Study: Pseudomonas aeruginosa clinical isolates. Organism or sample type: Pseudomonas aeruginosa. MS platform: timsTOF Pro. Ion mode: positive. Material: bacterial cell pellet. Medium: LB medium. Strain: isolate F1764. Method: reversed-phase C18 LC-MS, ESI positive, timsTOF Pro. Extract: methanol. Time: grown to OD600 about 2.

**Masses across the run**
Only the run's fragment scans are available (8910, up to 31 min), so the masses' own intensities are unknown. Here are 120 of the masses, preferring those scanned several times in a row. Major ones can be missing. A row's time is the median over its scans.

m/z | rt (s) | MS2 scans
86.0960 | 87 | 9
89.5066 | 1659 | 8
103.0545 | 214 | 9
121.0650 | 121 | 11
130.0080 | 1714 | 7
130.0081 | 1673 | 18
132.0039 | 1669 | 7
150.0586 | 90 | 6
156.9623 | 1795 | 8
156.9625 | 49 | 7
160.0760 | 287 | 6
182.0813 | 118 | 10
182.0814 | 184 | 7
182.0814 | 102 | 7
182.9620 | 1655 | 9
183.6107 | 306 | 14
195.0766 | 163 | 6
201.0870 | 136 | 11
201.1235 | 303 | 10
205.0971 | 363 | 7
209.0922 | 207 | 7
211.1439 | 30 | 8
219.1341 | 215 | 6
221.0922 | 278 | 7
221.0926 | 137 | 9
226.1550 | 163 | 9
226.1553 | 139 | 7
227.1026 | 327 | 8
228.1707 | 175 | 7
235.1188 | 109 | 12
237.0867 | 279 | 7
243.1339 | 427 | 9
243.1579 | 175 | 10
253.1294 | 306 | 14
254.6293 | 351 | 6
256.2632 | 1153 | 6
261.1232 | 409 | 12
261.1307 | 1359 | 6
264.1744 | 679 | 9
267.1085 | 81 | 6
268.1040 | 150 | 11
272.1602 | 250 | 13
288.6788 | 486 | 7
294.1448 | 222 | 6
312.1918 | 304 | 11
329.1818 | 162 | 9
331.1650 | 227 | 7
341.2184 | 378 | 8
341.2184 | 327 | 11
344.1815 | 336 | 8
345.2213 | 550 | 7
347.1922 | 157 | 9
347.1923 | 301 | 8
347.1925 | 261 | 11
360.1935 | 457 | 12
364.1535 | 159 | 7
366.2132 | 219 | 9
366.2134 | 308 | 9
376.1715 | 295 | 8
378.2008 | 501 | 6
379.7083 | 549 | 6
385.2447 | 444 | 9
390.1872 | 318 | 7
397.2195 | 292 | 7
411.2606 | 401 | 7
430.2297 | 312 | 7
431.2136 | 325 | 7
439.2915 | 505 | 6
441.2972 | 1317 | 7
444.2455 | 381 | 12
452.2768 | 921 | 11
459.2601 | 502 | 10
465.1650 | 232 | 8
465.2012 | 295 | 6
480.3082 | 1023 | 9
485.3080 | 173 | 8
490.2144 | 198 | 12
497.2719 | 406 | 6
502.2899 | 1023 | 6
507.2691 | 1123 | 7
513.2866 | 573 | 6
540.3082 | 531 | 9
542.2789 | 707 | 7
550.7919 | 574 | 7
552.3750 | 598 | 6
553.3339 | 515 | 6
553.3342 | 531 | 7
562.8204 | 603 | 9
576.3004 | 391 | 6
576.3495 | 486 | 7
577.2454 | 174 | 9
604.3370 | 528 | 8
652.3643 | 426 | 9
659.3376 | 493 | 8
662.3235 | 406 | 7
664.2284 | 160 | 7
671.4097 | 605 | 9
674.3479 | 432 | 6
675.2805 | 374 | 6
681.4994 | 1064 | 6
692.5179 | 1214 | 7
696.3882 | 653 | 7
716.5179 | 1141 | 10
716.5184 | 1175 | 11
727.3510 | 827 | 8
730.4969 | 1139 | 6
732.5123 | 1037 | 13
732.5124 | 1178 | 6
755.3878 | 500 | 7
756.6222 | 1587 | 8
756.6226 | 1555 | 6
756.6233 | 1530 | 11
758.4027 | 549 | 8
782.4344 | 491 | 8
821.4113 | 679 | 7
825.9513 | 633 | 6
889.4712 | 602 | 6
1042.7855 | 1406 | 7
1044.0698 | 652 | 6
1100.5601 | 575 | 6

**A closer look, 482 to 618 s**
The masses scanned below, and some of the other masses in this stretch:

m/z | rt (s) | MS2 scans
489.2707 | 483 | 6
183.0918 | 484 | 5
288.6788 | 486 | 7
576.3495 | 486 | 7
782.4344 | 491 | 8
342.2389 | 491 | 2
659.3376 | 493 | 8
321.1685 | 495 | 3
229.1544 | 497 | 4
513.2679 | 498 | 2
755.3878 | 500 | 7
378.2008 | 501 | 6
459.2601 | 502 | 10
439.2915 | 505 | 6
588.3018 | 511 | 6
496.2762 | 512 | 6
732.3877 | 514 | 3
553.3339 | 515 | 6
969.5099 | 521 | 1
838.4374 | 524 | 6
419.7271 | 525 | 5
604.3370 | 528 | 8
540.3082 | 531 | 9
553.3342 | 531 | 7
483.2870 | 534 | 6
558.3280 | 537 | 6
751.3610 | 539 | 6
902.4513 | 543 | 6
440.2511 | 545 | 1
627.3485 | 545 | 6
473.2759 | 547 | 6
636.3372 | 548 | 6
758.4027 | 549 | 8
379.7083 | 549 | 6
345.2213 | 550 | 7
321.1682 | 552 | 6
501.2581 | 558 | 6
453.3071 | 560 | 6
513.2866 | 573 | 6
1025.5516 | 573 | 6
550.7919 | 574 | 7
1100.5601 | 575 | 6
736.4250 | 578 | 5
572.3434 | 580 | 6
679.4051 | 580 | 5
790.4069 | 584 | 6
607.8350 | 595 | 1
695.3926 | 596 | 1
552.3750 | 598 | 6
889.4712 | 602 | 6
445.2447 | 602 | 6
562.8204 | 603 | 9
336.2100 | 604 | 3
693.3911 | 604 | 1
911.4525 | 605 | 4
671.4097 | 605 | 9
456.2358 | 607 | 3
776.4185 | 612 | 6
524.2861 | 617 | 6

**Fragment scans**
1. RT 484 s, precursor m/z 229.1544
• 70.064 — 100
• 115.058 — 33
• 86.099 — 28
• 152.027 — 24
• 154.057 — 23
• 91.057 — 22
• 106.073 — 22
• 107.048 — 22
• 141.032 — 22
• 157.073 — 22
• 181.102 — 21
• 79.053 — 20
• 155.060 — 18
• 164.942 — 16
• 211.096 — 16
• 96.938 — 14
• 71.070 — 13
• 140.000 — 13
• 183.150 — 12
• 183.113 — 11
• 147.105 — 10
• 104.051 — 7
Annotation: Likely formula C11H20N2O3 ([M+H]+, ion C11H21N2O3+). Much of the strong signal is not assigned to this ion.

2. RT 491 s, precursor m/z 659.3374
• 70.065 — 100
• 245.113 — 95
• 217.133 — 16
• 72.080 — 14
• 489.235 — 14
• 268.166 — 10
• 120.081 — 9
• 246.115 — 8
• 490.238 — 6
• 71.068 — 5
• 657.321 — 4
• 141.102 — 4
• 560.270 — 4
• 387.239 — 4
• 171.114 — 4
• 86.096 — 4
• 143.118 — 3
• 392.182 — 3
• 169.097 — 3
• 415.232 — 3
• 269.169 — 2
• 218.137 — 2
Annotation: [M+H]+ of C32H46N6O9; probably CC(NC(=O)C(N)C(C)C)C(=O)N1CCCC1C(=O)NC(Cc1ccccc1)C(=O)N1CCCC1C(=O)NC(CCC(=O)O)C(=O)O or a near isomer. Likely class: Carboxylic acids and derivatives.
Peak assignments: 489.235 C24H33N4O7+ | 268.166 C13H22N3O3+ | 245.113 C10H17N2O5+ | 217.133 C13H17N2O+ | 141.102 C7H13N2O+ | 120.081 C8H10N+ | 72.080 C4H10N+ | 70.065 C4H8N+

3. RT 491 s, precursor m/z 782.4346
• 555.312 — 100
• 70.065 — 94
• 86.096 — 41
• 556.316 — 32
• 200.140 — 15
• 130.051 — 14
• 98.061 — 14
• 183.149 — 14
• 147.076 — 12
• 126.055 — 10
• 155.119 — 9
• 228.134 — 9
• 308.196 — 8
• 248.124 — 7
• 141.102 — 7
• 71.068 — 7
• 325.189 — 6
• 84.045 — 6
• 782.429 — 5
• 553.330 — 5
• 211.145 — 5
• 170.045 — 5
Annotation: Best ion formula, uncertain: C35H60N9O11+. A better scan would help confirm this.
Peak assignments: 228.134 C10H18N3O3+ | 211.145 C11H19N2O2+ | 200.140 C9H18N3O2+ | 183.149 C10H19N2O+ | 170.045 C7H8NO4+ | 147.076 C5H11N2O3+ | 141.102 C7H13N2O+ | 130.051 C5H8NO3+ | 126.055 C6H8NO2+ | 98.061 C5H8NO+ | 86.096 C5H12N+ | 84.045 C4H6NO+ | 70.065 C4H8N+

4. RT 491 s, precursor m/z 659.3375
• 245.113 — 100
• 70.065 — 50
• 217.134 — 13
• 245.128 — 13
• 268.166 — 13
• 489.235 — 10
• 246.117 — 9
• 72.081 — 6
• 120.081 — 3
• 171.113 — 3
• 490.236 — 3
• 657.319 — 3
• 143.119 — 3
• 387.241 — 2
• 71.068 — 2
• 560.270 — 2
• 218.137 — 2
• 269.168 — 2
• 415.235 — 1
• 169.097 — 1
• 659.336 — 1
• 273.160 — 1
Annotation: [M+H]+ of C32H46N6O9; probably CC(NC(=O)C(N)C(C)C)C(=O)N1CCCC1C(=O)NC(Cc1ccccc1)C(=O)N1CCCC1C(=O)NC(CCC(=O)O)C(=O)O or a near isomer. Likely class: Carboxylic acids and derivatives.
Peak assignments: 659.336 C32H47N6O9+ (precursor) | 489.235 C24H33N4O7+ | 268.166 C13H22N3O3+ | 245.128 C14H17N2O2+ | 217.134 C13H17N2O+ | 72.081 C4H10N+ | 70.065 C4H8N+

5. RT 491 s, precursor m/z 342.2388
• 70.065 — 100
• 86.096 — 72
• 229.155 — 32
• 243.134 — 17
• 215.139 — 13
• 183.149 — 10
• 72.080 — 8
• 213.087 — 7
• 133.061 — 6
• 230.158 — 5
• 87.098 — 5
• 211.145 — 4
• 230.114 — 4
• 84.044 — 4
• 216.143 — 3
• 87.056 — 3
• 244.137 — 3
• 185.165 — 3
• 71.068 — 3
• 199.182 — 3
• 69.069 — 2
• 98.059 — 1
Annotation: Likely formula C17H31N3O4 ([M+H]+, ion C17H32N3O4+).
Peak assignments: 243.134 C11H19N2O4+ | 230.114 C9H16N3O4+ | 229.155 C11H21N2O3+ | 215.139 C10H19N2O3+ | 213.087 C9H13N2O4+ | 211.145 C11H19N2O2+ | 183.149 C10H19N2O+ | 133.061 C4H9N2O3+ | 86.096 C5H12N+ | 72.080 C4H10N+ | 70.065 C4H8N+
Chance of each structure for C17H31N3O4 [M+H]+: Pro-Ile-Ile, CCC(C)C(NC(=O)C(NC(=O)C1CCCN1)C(C)CC)C(=O)O (0.06) | diprotin A, CCC(C)C(N)C(=O)N1CCCC1C(=O)NC(C(=O)O)C(C)CC (0.05) | other (0.89)

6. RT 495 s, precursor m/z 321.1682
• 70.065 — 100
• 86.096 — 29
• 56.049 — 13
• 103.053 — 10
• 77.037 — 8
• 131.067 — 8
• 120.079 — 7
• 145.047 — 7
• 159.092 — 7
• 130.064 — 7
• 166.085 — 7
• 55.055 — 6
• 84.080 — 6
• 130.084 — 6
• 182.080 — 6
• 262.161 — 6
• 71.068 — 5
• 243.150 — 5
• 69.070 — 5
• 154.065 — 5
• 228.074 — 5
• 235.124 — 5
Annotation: Low-mass fragments fit 159.092 C10H11N2+, 103.053 C8H7+, 86.096 C5H12N+, 84.080 C5H10N+, 70.065 C4H8N+, 69.070 C5H9+, 56.049 C3H6N+, 55.055 C4H7+. Often a marker: 86.096 (leucine or isoleucine immonium), 70.065 (proline immonium); isomers are possible.

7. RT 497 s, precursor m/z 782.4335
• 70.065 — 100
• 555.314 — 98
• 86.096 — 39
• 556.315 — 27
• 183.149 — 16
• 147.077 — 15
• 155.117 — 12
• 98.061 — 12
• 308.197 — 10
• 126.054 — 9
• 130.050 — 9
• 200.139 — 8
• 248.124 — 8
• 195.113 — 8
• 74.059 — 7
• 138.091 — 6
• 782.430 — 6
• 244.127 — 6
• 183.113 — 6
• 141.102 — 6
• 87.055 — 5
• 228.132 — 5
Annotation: Low-mass fragments fit 130.050 C5H8NO3+, 98.061 C5H8NO+, 87.055 C3H7N2O+, 86.096 C5H12N+, 70.065 C4H8N+. Often a marker: 86.096 (leucine or isoleucine immonium), 70.065 (proline immonium); isomers are possible.

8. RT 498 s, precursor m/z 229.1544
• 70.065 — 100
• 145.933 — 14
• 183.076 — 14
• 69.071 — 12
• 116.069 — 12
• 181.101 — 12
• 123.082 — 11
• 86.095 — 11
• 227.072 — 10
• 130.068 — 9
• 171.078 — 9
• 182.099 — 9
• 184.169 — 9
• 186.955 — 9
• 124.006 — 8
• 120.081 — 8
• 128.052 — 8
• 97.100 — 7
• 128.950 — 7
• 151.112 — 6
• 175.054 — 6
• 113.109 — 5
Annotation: Composition C11H21N2O3+; not identified further. Likely class: Carboxylic acids and derivatives. May be an in-source fragment.
Peak assignments: 151.112 C10H15O+ | 120.081 C8H10N+ | 70.065 C4H8N+ | 69.071 C5H9+

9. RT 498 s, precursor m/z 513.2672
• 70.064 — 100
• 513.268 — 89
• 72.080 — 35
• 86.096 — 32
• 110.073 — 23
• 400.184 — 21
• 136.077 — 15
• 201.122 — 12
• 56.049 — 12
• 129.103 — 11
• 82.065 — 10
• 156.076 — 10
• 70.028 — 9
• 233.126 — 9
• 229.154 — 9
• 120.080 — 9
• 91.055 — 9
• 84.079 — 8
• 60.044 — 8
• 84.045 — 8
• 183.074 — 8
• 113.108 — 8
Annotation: Likely formula C25H38N4O6 ([M+Na]+, ion C25H38N4NaO6+). This ion alone may not settle the call.
Peak assignments: 513.268 C25H38N4NaO6+ (precursor) | 400.184 C19H27N3NaO5+ | 233.126 C11H18N2NaO2+ | 229.154 C11H21N2O3+ | 201.122 C9H17N2O3+ | 183.074 C6H12N2NaO3+ | 156.076 C6H10N3O2+ | 129.103 C6H13N2O+ | 120.080 C8H10N+ | 113.108 C6H13N2+ | 91.055 C7H7+ | 86.096 C5H12N+ | 84.045 C4H6NO+ | 82.065 C5H8N+ | 72.080 C4H10N+ | 70.064 C4H8N+ | 60.044 C2H6NO+ | 56.049 C3H6N+

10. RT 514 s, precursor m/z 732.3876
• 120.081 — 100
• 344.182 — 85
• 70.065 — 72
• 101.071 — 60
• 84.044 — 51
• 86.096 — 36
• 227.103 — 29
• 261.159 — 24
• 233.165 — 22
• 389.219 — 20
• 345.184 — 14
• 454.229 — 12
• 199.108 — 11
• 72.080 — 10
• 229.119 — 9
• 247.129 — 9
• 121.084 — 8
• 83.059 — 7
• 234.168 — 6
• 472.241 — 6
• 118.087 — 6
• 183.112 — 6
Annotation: Likely formula C35H53N7O10 ([M+H]+, ion C35H54N7O10+). Likely class: Carboxylic acids and derivatives.
Peak assignments: 472.241 C20H34N5O8+ | 454.229 C20H32N5O7+ | 261.159 C15H21N2O2+ | 233.165 C14H21N2O+ | 227.103 C10H15N2O4+ | 199.108 C9H15N2O3+ | 183.112 C9H15N2O2+ | 120.081 C8H10N+ | 118.087 C5H12NO2+ | 101.071 C4H9N2O+ | 86.096 C5H12N+ | 84.044 C4H6NO+ | 72.080 C4H10N+ | 70.065 C4H8N+
Chance of each structure for C35H53N7O10 [M+H]+: CC(C)CC(NC(=O)C(N)Cc1ccccc1)C(=O)NC(CCC(N)=O)C(=O)N1CCCC1C(=O)NC(CCC(=O)O)C(=O)NC(C(=O)O)C(C)C (in silico) (0.19) | other (0.81)

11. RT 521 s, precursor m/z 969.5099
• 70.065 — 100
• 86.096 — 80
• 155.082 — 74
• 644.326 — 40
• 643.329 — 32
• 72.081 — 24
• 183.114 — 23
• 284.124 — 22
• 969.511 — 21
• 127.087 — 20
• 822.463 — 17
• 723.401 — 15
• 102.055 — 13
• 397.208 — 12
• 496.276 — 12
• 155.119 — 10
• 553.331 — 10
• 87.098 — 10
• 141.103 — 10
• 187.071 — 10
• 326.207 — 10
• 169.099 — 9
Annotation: Low-mass fragments fit 127.087 C6H11N2O+, 102.055 C4H8NO2+, 86.096 C5H12N+, 72.081 C4H10N+, 70.065 C4H8N+. Often a marker: 86.096 (leucine or isoleucine immonium), 70.065 (proline immonium); isomers are possible.

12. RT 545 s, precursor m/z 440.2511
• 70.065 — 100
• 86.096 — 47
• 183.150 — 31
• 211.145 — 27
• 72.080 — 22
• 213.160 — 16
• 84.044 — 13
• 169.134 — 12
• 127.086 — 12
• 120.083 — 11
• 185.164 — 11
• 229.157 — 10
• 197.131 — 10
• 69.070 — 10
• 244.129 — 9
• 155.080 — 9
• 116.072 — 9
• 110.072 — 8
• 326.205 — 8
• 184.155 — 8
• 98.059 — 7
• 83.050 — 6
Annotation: Low-mass fragments fit 169.134 C9H17N2O+, 86.096 C5H12N+, 84.044 C4H6NO+, 83.050 C5H7O+, 72.080 C4H10N+, 70.065 C4H8N+, 69.070 C5H9+. Often a marker: 86.096 (leucine or isoleucine immonium), 70.065 (proline immonium); isomers are possible.

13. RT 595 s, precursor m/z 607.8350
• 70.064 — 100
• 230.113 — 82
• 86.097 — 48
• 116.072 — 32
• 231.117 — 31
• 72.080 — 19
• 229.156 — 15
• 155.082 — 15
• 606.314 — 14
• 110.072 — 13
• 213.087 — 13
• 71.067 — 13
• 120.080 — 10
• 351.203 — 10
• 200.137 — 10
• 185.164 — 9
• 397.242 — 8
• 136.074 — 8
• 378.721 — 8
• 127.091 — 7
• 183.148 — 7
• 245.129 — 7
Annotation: Low-mass fragments fit 86.097 C5H12N+, 72.080 C4H10N+, 70.064 C4H8N+. Often a marker: 86.097 (leucine or isoleucine immonium), 70.064 (proline immonium); isomers are possible.

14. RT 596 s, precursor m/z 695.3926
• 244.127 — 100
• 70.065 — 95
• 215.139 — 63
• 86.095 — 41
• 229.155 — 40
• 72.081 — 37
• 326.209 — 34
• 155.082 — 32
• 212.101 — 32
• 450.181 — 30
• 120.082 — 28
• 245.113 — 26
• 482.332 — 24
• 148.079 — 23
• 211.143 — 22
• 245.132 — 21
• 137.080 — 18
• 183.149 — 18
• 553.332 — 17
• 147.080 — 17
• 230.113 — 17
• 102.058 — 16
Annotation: Low-mass fragments fit 120.082 C8H10N+, 72.081 C4H10N+, 70.065 C4H8N+. Often a marker: 120.082 (phenylalanine immonium), 70.065 (proline immonium); isomers are possible.

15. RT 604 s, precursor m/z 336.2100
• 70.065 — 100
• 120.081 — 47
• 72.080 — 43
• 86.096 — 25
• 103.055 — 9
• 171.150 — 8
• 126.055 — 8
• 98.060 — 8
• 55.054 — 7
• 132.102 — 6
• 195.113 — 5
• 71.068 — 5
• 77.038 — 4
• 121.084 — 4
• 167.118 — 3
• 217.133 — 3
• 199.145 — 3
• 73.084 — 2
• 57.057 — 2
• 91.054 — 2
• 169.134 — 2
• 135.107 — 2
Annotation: Low-mass fragments fit 171.150 C9H19N2O+, 132.102 C6H14NO2+, 120.081 C8H10N+, 103.055 C8H7+, 98.060 C5H8NO+, 86.096 C5H12N+, 72.080 C4H10N+, 70.065 C4H8N+, 55.054 C4H7+. Often a marker: 120.081 (phenylalanine immonium), 86.096 (leucine or isoleucine immonium), 70.065 (proline immonium); isomers are possible. Formula candidates: C18H30N3OS+, score 0.21; C19H31NO2P+, score 0.09.

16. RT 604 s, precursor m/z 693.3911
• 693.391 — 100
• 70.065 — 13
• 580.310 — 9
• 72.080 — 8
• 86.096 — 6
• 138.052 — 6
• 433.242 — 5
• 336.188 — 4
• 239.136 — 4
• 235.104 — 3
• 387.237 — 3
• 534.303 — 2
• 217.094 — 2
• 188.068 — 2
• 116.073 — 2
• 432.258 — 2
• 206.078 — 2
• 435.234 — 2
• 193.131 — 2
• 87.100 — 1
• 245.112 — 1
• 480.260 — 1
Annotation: Likely formula C35H54N6O7 ([M+Na]+, ion C35H54N6NaO7+). This ion alone may not settle the call.
Peak assignments: 693.391 C35H54N6NaO7+ (precursor) | 580.310 C29H43N5NaO6+ | 534.303 C28H41N5NaO4+ | 432.258 C20H35N5NaO4+ | 86.096 C5H12N+ | 72.080 C4H10N+ | 70.065 C4H8N+

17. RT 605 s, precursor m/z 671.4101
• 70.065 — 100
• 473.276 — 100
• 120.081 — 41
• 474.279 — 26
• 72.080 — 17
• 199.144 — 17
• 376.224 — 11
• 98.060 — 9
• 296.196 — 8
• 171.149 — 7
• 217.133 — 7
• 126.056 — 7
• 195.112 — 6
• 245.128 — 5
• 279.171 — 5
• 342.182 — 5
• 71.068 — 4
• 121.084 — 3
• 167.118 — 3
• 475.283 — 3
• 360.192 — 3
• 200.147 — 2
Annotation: Appears at about the same time as scan 16, and the two masses fit one molecule, C35H54N6O7, as [M+Na]+ there and [M+H]+ here. [M+H]+ of C35H54N6O7; a weak lead is CC(C)CC(NC(=O)C(Cc1ccccc1)NC(=O)C1CCCN1C(=O)C1CCCN1C(=O)C(NC(=O)C(N)C(C)C)C(C)C)C(=O)O or something close to it. Likely class: Polypeptides.
Peak assignments: 473.276 C25H37N4O5+ | 376.224 C20H30N3O4+ | 342.182 C19H24N3O3+ | 296.196 C15H26N3O3+ | 279.171 C15H23N2O3+ | 245.128 C14H17N2O2+ | 217.133 C13H17N2O+ | 199.144 C10H19N2O2+ | 195.112 C10H15N2O2+ | 171.149 C9H19N2O+ | 126.056 C6H8NO2+ | 120.081 C8H10N+ | 98.060 C5H8NO+ | 72.080 C4H10N+ | 70.065 C4H8N+

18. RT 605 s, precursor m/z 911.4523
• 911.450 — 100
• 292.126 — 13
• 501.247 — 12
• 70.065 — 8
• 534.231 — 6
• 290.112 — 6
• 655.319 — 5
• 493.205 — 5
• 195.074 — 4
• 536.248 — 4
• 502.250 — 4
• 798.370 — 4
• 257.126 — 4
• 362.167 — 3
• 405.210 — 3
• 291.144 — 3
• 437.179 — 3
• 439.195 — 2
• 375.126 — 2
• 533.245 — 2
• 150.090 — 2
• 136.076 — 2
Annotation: Low-mass fragments fit 136.076 C8H10NO+, 70.065 C4H8N+. Often a marker: 136.076 (tyrosine immonium), 70.065 (proline immonium); isomers are possible.

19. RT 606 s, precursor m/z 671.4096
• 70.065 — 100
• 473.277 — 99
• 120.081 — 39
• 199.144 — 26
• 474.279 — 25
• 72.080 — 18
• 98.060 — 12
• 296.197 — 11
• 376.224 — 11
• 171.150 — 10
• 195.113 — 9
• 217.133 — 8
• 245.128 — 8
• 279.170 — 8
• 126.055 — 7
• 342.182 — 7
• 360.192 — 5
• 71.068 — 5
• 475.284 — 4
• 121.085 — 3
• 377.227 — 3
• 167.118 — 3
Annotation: Appears at about the same time as scan 16, and together they fit one molecule, C35H54N6O7, as [M+Na]+ there and [M+H]+ here. [M+H]+ of C35H54N6O7; a weak lead is CC(C)CC(NC(=O)C(Cc1ccccc1)NC(=O)C1CCCN1C(=O)C1CCCN1C(=O)C(NC(=O)C(N)C(C)C)C(C)C)C(=O)O or something close to it. Likely class: Polypeptides.
Peak assignments: 473.277 C25H37N4O5+ | 376.224 C20H30N3O4+ | 360.192 C19H26N3O4+ | 342.182 C19H24N3O3+ | 296.197 C15H26N3O3+ | 279.170 C15H23N2O3+ | 245.128 C14H17N2O2+ | 217.133 C13H17N2O+ | 199.144 C10H19N2O2+ | 195.113 C10H15N2O2+ | 171.150 C9H19N2O+ | 126.055 C6H8NO2+ | 120.081 C8H10N+ | 98.060 C5H8NO+ | 72.080 C4H10N+ | 70.065 C4H8N+

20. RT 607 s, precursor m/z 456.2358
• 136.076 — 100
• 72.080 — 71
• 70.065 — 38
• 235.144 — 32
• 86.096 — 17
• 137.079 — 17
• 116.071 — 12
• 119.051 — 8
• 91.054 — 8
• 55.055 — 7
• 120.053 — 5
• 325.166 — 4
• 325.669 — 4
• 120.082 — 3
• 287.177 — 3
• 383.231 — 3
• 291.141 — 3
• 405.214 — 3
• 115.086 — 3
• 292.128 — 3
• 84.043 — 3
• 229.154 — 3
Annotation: Low-mass fragments fit 136.076 C8H10NO+, 116.071 C5H10NO2+, 91.054 C7H7+, 86.096 C5H12N+, 72.080 C4H10N+, 70.065 C4H8N+, 55.055 C4H7+. Often a marker: 136.076 (tyrosine immonium), 86.096 (leucine or isoleucine immonium), 70.065 (proline immonium); isomers are possible.

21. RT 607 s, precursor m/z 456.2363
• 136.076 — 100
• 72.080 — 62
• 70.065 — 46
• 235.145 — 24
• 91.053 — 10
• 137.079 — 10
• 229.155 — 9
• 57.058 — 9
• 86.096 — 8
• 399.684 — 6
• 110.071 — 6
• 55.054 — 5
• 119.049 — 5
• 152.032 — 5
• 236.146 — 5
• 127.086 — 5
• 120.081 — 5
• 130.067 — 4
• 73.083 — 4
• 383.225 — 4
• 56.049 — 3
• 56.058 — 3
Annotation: Low-mass fragments fit 136.076 C8H10NO+, 110.071 C5H8N3+, 91.053 C7H7+, 86.096 C5H12N+, 72.080 C4H10N+, 70.065 C4H8N+, 55.054 C4H7+. Often a marker: 136.076 (tyrosine immonium), 70.065 (proline immonium); isomers are possible.

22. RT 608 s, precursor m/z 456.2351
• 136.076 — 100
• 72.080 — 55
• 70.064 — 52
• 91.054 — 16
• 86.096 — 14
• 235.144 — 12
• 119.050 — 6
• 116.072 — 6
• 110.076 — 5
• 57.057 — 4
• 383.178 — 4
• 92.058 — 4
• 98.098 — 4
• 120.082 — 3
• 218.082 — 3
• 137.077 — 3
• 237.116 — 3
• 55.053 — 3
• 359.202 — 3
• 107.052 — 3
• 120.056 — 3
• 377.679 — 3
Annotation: Low-mass fragments fit 136.076 C8H10NO+, 91.054 C7H7+, 86.096 C5H12N+, 72.080 C4H10N+, 70.064 C4H8N+. Often a marker: 136.076 (tyrosine immonium), 91.054 (benzyl or tropylium), 70.064 (proline immonium); isomers are possible.

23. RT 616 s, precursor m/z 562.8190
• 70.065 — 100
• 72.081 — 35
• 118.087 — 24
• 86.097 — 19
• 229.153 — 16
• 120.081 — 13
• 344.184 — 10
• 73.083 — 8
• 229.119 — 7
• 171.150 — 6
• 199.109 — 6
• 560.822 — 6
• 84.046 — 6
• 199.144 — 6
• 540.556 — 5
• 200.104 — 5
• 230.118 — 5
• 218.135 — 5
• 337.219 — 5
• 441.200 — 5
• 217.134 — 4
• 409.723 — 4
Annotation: Low-mass fragments fit 171.150 C9H19N2O+, 120.081 C8H10N+, 118.087 C5H12NO2+, 86.097 C5H12N+, 72.081 C4H10N+, 70.065 C4H8N+. Often a marker: 86.097 (leucine or isoleucine immonium), 70.065 (proline immonium); isomers are possible.

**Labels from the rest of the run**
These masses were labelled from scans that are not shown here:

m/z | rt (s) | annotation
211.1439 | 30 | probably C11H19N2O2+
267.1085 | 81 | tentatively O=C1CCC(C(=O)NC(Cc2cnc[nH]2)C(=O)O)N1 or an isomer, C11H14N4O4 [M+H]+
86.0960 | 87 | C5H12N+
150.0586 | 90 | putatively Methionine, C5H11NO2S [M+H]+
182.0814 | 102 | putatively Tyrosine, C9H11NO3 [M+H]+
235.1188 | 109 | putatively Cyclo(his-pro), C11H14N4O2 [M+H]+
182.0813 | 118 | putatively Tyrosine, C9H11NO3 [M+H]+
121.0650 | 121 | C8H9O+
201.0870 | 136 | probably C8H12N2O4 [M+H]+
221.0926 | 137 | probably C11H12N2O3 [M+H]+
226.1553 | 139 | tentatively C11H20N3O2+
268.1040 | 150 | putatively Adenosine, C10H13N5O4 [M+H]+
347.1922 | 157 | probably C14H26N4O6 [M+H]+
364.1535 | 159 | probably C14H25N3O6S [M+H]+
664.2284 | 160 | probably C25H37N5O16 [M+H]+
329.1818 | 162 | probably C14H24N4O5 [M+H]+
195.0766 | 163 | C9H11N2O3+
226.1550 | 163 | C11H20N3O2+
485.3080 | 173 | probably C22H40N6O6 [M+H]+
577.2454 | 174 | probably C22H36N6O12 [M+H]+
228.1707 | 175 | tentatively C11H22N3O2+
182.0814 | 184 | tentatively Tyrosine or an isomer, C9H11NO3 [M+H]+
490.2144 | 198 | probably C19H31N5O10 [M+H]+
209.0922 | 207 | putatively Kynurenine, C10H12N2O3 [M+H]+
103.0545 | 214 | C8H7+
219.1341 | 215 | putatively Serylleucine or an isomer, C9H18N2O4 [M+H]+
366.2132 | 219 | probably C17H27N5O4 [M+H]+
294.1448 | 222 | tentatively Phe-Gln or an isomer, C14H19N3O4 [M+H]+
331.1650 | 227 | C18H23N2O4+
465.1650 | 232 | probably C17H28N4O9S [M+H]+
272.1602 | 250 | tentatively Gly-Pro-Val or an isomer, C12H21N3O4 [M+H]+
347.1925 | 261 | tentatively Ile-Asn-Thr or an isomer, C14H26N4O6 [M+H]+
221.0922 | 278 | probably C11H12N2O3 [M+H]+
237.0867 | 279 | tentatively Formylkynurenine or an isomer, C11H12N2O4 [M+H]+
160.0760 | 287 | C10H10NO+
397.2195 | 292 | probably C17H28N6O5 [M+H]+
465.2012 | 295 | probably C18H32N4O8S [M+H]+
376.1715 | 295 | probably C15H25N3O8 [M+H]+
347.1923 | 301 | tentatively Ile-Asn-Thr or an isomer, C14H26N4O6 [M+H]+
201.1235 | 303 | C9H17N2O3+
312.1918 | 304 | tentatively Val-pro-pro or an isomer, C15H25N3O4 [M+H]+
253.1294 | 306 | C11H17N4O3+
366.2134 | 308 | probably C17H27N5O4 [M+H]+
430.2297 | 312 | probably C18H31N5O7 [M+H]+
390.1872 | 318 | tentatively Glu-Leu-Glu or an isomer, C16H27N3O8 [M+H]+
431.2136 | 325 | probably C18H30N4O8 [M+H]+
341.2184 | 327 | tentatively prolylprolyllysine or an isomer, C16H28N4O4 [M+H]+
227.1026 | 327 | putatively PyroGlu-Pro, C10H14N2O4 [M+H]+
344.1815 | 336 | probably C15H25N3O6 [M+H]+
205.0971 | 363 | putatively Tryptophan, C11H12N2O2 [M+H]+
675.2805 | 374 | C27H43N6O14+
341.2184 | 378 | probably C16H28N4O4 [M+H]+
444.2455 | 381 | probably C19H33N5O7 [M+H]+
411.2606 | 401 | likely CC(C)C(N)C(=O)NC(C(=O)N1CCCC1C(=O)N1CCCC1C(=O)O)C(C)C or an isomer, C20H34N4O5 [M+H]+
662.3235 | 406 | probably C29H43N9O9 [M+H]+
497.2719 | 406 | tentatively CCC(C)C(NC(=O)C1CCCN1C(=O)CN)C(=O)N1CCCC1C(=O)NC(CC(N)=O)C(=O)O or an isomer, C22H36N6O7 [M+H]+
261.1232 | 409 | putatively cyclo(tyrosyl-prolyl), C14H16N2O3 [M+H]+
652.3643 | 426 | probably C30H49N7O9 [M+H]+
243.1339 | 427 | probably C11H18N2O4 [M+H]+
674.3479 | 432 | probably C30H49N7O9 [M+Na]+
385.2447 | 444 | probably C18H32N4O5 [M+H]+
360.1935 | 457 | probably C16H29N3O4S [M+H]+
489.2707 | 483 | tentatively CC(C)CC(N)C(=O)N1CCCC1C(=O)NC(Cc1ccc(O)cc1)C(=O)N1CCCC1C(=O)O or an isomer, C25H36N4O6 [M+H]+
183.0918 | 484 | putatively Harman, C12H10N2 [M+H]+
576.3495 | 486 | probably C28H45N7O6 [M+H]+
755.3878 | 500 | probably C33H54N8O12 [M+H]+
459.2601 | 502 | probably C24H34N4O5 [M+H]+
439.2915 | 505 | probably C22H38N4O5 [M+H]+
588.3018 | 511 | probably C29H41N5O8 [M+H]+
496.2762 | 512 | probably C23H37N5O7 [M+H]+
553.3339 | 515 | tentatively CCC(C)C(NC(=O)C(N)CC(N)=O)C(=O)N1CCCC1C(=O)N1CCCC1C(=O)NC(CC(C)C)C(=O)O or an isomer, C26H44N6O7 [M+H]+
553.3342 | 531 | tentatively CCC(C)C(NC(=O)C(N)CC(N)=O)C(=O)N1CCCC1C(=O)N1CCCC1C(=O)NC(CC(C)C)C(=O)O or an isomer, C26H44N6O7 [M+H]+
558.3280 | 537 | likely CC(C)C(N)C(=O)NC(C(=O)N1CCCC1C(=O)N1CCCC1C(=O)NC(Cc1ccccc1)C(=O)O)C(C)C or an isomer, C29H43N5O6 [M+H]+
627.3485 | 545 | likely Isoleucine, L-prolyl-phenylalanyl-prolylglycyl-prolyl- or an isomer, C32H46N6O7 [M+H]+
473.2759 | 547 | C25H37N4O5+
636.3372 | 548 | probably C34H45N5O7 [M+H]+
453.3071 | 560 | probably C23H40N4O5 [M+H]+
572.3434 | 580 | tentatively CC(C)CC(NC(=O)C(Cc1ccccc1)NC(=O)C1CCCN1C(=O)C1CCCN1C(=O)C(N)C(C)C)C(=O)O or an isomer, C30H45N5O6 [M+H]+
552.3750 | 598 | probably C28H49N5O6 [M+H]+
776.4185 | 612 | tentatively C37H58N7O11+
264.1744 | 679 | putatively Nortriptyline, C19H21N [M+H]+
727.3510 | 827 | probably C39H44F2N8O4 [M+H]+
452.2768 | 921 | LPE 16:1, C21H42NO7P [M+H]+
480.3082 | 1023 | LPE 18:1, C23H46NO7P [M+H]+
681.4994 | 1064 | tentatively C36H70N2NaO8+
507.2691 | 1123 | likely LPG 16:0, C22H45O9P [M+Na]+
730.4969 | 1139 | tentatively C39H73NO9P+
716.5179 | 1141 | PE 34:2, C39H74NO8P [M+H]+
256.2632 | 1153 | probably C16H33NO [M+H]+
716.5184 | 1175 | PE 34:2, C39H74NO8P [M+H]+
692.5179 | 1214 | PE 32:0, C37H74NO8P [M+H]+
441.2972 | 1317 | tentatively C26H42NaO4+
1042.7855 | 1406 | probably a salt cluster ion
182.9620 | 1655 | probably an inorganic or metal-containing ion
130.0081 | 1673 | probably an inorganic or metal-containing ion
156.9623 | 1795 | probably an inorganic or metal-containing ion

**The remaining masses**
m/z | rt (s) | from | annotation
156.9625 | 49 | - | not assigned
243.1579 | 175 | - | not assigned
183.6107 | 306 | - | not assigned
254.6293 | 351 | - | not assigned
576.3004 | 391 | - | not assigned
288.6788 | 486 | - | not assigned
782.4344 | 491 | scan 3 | tentatively C35H60N9O11+
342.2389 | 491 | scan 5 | probably C17H31N3O4 [M+H]+
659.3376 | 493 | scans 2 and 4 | likely CC(NC(=O)C(N)C(C)C)C(=O)N1CCCC1C(=O)NC(Cc1ccccc1)C(=O)N1CCCC1C(=O)NC(CCC(=O)O)C(=O)O or an isomer, C32H46N6O9 [M+H]+
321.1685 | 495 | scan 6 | not assigned
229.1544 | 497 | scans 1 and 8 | probably C11H20N2O3 [M+H]+ (the spectrum may be mixed)
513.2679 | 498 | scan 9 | probably C25H38N4O6 [M+Na]+
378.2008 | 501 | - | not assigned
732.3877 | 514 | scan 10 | probably C35H53N7O10 [M+H]+
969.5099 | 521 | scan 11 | not assigned
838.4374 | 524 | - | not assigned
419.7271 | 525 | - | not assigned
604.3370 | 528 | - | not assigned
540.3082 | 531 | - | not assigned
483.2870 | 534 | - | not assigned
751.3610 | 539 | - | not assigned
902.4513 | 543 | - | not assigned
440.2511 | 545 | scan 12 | not assigned
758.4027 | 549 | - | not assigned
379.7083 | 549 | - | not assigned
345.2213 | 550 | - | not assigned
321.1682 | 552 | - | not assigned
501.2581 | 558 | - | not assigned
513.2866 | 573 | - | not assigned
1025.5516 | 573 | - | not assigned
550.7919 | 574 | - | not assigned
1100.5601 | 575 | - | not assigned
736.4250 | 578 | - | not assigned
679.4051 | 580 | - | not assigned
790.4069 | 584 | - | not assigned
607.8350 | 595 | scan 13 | not assigned
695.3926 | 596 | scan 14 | not assigned
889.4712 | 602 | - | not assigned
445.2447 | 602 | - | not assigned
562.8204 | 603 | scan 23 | not assigned
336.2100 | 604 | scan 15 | not assigned
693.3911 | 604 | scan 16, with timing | probably [M+Na]+ of the molecule that gives 671.4097 (C35H54N6O7)
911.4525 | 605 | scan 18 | not assigned
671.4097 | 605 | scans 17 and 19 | tentatively CC(C)CC(NC(=O)C(Cc1ccccc1)NC(=O)C1CCCN1C(=O)C1CCCN1C(=O)C(NC(=O)C(N)C(C)C)C(C)C)C(=O)O or an isomer, C35H54N6O7 [M+H]+
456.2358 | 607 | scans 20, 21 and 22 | not assigned
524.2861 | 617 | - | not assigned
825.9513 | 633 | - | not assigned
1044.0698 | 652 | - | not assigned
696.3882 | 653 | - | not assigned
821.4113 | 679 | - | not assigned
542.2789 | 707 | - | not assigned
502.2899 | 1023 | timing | probably [M+Na]+ of the molecule that gives 480.3082 (LPE 18:1)
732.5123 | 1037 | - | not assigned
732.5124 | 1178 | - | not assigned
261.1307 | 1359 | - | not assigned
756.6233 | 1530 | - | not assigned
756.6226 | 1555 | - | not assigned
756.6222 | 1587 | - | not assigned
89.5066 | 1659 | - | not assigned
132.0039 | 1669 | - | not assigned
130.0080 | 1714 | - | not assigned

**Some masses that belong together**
- At 605 s, 2 masses probably come from one molecule, tentatively CC(C)CC(NC(=O)C(Cc1ccccc1)NC(=O)C1CCCN1C(=O)C1CCCN1C(=O)C(NC(=O)C(N)C(C)C)C(C)C)C(=O)O or an isomer (C35H54N6O7): 671.4097 [M+H]+ and 693.3911 [M+Na]+.
- At 1023 s, 2 masses probably come from one molecule, LPE 18:1 (C23H46NO7P): 480.3082 [M+H]+ and 502.2899 [M+Na]+.